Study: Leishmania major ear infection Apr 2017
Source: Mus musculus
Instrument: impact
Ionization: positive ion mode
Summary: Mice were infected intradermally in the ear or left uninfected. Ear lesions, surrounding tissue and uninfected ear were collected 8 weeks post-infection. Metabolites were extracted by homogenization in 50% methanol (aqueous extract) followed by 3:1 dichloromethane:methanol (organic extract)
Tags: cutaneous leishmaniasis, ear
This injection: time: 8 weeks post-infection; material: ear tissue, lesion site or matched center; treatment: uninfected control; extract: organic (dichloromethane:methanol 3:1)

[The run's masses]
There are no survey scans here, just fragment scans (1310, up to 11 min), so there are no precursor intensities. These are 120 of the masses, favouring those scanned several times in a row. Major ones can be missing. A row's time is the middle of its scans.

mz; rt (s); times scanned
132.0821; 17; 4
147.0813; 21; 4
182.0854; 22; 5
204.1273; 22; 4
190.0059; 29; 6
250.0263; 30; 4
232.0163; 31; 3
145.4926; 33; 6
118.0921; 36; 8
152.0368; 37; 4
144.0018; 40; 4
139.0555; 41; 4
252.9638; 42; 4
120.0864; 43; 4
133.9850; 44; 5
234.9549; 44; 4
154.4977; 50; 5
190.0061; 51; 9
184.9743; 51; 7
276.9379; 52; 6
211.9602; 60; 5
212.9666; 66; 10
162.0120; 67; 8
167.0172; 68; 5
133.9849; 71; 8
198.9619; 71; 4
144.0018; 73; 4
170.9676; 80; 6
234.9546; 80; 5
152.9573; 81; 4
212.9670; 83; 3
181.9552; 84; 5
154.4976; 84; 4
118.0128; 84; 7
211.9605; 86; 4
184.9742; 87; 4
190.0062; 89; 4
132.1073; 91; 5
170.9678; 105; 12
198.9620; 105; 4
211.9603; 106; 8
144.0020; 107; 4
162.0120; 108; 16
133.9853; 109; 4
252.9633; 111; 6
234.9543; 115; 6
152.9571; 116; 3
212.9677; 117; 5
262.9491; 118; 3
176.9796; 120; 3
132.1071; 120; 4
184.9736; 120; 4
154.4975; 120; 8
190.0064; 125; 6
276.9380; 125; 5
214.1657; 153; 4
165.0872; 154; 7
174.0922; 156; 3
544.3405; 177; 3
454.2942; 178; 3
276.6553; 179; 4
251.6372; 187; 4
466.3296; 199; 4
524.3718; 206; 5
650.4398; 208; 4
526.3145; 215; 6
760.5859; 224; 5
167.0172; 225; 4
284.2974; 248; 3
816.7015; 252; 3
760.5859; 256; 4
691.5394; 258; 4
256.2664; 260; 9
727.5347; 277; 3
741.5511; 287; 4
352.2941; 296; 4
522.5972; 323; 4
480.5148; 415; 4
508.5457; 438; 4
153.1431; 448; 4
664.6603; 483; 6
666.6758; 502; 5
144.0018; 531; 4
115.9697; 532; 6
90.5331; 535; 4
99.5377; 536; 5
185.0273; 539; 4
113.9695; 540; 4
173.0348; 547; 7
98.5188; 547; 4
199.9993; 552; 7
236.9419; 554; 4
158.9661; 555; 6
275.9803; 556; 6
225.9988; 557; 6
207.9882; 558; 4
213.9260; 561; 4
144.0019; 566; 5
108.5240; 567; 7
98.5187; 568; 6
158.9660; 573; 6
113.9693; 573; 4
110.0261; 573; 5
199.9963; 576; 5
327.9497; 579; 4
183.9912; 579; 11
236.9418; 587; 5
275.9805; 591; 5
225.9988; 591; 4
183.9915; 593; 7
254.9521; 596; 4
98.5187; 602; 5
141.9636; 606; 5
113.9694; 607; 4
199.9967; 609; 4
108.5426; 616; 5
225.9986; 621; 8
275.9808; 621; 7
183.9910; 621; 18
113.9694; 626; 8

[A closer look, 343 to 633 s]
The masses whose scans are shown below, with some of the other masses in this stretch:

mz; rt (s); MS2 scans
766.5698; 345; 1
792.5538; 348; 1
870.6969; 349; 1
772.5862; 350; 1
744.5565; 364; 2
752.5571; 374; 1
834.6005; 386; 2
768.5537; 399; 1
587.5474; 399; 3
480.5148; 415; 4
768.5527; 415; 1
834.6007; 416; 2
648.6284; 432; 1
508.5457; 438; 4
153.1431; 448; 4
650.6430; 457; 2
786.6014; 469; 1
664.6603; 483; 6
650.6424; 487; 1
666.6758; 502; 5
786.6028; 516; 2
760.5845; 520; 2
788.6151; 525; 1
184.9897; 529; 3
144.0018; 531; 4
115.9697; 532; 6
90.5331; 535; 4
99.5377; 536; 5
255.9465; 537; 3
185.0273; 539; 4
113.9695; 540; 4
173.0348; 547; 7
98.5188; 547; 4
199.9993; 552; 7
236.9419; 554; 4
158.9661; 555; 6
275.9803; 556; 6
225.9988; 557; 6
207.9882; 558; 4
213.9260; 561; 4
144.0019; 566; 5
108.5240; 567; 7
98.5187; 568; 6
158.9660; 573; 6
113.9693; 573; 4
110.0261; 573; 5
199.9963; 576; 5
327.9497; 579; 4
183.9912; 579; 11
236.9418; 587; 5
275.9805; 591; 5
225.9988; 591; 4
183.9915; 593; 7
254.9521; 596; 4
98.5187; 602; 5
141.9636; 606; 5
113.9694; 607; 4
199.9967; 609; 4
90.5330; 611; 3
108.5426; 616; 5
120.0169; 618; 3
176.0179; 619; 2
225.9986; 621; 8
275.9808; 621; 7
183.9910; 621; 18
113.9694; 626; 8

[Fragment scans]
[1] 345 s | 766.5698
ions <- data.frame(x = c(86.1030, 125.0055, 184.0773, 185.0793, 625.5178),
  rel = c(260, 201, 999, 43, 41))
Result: Ion formula probably C44H81NO7P+. A better scan would help confirm this. Estimated probability 0.84.
Assigned peaks:
- 184.0773 C12H10NO+

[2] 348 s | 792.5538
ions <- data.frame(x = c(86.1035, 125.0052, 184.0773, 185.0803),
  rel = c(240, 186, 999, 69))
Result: Likely formula C45H78NO8P ([M+H]+, ion C45H79NO8P+). A better scan would help confirm this. Estimated probability 0.89.
Assigned peaks:
- 184.0773 C12H10NO+

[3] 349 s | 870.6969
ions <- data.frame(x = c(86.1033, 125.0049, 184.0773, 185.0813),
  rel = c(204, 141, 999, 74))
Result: Probably PC 42:2, C50H96NO8P, as [M+H]+. Estimated probability 0.81.
Assigned peaks:
- 184.0773 C12H10NO+

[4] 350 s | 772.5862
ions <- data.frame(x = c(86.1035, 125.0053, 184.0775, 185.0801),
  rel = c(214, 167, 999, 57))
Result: Likely formula C43H82NO8P ([M+H]+, ion C43H83NO8P+). A better scan would help confirm this. Estimated probability 0.87.
Assigned peaks:
- 184.0775 C12H10NO+

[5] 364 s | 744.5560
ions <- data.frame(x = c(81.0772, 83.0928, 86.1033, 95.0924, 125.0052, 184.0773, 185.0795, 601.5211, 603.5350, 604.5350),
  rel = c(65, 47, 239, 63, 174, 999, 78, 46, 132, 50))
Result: Composition C41H79NO8P+; not identified further. Estimated probability 0.99.
Assigned peaks:
- 184.0773 C12H10NO+
- 601.5211 C39H69O4+
- 603.5350 C39H71O4+
- 604.5350 C38H70NO4+

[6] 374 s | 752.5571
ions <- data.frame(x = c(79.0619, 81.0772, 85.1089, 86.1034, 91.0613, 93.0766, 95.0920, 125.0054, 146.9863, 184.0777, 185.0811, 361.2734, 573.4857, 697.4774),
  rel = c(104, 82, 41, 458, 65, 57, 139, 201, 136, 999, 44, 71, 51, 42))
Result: Likely formula C43H78NO7P ([M+H]+, ion C43H79NO7P+). Estimated probability 0.94. Likely class: Glycerophospholipids.
Assigned peaks:
- 146.9863 C4H4O4P+
- 184.0777 C12H10NO+
- 361.2734 C23H37O3+

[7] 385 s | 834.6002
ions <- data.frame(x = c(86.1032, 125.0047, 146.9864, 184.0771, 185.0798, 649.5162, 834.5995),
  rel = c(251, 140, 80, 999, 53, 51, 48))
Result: Lipid PC 40:6 (C48H84NO8P, [M+H]+); chains and positions are not fixed. A better scan would help confirm this. Estimated probability 0.91.
Assigned peaks:
- 184.0771 C12H10NO+
- 649.5162 C36H74O7P+
- 834.5995 precursor

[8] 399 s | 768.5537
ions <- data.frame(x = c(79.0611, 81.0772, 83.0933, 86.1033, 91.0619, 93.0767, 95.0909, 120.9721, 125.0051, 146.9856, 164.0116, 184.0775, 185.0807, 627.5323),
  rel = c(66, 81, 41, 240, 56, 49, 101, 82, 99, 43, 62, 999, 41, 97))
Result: Composition C43H79NO8P+; not identified further. Estimated probability 0.99. Likely class: Glycerophospholipids.
Assigned peaks:
- 146.9856 C4H4O4P+
- 164.0116 C4H7NO4P+
- 184.0775 C12H10NO+

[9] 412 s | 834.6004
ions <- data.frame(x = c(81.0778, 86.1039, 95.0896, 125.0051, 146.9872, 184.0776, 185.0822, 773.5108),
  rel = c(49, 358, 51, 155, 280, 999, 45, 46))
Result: Likely formula C48H84NO8P ([M+H]+, ion C48H85NO8P+). Estimated probability 0.98.
Assigned peaks:
- 184.0776 C12H10NO+

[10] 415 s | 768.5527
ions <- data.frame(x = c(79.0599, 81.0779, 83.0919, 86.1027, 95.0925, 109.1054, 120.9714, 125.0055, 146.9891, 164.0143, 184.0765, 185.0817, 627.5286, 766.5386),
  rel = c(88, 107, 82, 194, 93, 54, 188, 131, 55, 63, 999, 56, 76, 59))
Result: Composition C43H79NO8P+; not identified further. Estimated probability 0.99.
Assigned peaks:
- 184.0765 C12H10NO+

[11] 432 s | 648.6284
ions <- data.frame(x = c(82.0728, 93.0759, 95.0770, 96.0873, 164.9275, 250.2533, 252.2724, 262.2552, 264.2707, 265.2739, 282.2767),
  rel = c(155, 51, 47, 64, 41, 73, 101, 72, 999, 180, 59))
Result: Likely formula C42H81NO3 ([M+H]+, ion C42H82NO3+). Estimated probability 0.95. Likely class: Sphingolipids.
Assigned peaks:
- 250.2533 C17H32N+
- 262.2552 C18H32N+
- 264.2707 C18H34N+

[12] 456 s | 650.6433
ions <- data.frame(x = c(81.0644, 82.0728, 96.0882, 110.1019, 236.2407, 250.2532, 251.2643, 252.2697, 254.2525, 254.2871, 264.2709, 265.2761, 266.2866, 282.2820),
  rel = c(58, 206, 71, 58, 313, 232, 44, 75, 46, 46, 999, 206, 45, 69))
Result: Fragments are those of a ceramide. Mass fits Cer 42:1;O2, C42H83NO3, as [M+H]+. Sum composition; the individual chains are not resolved.
Assigned peaks:
- 250.2532 C17H32N+
- 252.2697 C17H34N+
- 254.2871 C17H36N+
- 264.2709 C18H34N+
- 266.2866 C18H36N+
- 282.2820 C18H36NO+

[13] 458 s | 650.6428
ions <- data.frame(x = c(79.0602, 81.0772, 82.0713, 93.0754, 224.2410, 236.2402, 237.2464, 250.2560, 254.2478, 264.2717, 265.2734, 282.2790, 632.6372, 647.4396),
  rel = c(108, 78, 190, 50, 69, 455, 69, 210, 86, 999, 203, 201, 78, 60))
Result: [M+H]+ of Cer 42:1;O2, C42H83NO3 (rule-based lipid annotation).
Assigned peaks:
- 236.2402 C16H30N+
- 250.2560 C17H32N+
- 254.2478 C16H32NO+
- 264.2717 C18H34N+
- 282.2790 C18H36NO+
- 632.6372 C42H82NO2+ (H2O lost)

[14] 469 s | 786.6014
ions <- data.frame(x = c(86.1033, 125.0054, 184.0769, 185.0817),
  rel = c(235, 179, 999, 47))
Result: Composition C44H85NO8P+; not identified further. Estimated probability 0.99. Likely class: Glycerophospholipids.
Assigned peaks:
- 184.0769 C12H10NO+

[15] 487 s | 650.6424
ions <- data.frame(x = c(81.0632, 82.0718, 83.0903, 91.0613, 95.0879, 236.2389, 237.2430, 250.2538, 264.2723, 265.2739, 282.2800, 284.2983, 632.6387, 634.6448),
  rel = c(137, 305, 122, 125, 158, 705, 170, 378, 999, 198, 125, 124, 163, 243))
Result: Lipid: Cer 42:1;O2 (C42H83NO3, [M+H]+).
Assigned peaks:
- 236.2389 C16H30N+
- 250.2538 C17H32N+
- 282.2800 C18H36NO+
- 284.2983 C18H38NO+
- 632.6387 C42H82NO2+ (H2O lost)

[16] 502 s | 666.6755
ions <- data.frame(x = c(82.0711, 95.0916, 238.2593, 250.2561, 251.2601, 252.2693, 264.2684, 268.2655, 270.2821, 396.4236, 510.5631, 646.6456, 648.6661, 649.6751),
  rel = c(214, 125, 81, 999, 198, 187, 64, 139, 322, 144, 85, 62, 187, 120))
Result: Likely formula C43H87NO3 ([M+H]+, ion C43H88NO3+). Estimated probability 0.95.
Assigned peaks:
- 250.2561 C17H32N+
- 252.2693 C17H34N+
- 264.2684 C18H34N+
- 268.2655 C17H34NO+
- 270.2821 C17H36NO+
- 396.4236 C26H54NO+
- 510.5631 C34H72NO+
- 648.6661 C43H86NO2+ (H2O lost)

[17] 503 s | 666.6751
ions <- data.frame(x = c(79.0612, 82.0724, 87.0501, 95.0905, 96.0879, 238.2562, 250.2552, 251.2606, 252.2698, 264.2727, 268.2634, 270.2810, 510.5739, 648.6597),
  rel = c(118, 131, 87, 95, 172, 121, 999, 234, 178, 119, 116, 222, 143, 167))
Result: Tentative formulas, best first: C43H88NO3+ 0.46.

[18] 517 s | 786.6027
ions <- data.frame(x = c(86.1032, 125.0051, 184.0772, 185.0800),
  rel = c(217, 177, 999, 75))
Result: Composition C44H85NO8P+; not identified further. A better scan would help confirm this. Estimated probability 0.97.
Assigned peaks:
- 184.0772 C12H10NO+

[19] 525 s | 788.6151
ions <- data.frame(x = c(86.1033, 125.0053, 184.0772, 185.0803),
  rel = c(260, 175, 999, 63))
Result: Likely formula C44H86NO8P ([M+H]+, ion C44H87NO8P+). Estimated probability 0.95.
Assigned peaks:
- 184.0772 C12H10NO+

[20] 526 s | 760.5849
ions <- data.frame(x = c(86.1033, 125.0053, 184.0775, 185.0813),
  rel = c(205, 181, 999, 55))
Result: Likely formula C42H82NO8P ([M+H]+, ion C42H83NO8P+). Estimated probability 0.95.
Assigned peaks:
- 184.0775 C12H10NO+

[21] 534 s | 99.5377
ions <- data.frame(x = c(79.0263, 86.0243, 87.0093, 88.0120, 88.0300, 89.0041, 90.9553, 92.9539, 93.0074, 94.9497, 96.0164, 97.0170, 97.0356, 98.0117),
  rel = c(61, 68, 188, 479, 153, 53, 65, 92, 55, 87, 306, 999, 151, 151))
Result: No annotation.

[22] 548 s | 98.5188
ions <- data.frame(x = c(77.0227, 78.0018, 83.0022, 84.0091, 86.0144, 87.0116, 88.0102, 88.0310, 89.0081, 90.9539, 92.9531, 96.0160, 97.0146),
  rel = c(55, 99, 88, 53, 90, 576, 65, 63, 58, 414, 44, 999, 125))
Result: Unknown.

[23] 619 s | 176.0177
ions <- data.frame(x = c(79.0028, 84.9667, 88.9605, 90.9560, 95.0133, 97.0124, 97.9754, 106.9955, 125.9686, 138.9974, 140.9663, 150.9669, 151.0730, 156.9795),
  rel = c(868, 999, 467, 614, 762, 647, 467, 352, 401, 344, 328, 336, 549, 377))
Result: No annotation.

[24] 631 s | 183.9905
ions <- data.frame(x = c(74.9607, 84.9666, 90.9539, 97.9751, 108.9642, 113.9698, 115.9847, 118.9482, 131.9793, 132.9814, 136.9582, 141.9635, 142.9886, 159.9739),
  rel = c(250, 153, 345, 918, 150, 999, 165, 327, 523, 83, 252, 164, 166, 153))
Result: Likely inorganic or metal-containing ion. Estimated probability 0.80.

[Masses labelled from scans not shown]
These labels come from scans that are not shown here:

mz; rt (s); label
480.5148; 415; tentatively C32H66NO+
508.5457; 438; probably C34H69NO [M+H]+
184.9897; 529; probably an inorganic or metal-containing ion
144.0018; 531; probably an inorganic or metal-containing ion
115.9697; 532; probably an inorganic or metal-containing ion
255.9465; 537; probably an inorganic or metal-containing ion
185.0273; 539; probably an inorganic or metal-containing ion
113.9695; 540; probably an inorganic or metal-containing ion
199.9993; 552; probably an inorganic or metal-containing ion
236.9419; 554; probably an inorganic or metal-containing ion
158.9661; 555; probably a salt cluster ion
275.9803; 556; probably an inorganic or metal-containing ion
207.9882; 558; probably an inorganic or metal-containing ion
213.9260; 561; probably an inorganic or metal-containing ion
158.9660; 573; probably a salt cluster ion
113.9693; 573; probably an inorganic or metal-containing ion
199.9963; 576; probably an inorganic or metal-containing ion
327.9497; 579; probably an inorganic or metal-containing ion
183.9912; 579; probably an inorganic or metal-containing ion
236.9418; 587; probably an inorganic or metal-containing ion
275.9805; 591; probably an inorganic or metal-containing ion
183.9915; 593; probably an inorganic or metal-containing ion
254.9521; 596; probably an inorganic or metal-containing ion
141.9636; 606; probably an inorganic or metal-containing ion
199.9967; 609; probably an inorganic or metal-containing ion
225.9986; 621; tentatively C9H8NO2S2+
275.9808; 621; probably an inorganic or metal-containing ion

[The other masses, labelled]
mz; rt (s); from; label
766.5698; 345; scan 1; tentatively C44H81NO7P+
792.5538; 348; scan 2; probably C45H78NO8P [M+H]+
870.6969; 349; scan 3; likely PC 42:2, C50H96NO8P [M+H]+
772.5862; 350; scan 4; probably C43H82NO8P [M+H]+
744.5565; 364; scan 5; C41H79NO8P+
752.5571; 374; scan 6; probably C43H78NO7P [M+H]+
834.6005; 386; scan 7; likely PC 40:6, C48H84NO8P [M+H]+
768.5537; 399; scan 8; C43H79NO8P+
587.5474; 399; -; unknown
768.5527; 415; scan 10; C43H79NO8P+
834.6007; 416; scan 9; probably C48H84NO8P [M+H]+
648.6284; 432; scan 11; probably C42H81NO3 [M+H]+
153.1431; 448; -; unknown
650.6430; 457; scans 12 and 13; Cer 42:1;O2, C42H83NO3 [M+H]+
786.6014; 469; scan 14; C44H85NO8P+
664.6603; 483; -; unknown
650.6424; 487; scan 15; Cer 42:1;O2, C42H83NO3 [M+H]+
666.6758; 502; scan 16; probably C43H87NO3 [M+H]+
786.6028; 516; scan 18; probably C44H85NO8P+
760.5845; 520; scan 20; probably C42H82NO8P [M+H]+
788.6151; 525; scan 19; probably C44H86NO8P [M+H]+
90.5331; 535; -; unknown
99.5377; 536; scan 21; unknown
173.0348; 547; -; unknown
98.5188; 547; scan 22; unknown
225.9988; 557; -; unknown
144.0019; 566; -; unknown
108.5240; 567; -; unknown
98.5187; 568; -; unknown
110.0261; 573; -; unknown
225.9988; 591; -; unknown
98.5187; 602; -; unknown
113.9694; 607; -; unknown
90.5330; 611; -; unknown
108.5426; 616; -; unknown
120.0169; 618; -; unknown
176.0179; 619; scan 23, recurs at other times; unknown (perhaps background, or a peak's tail)
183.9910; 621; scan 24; probably an inorganic or metal-containing ion
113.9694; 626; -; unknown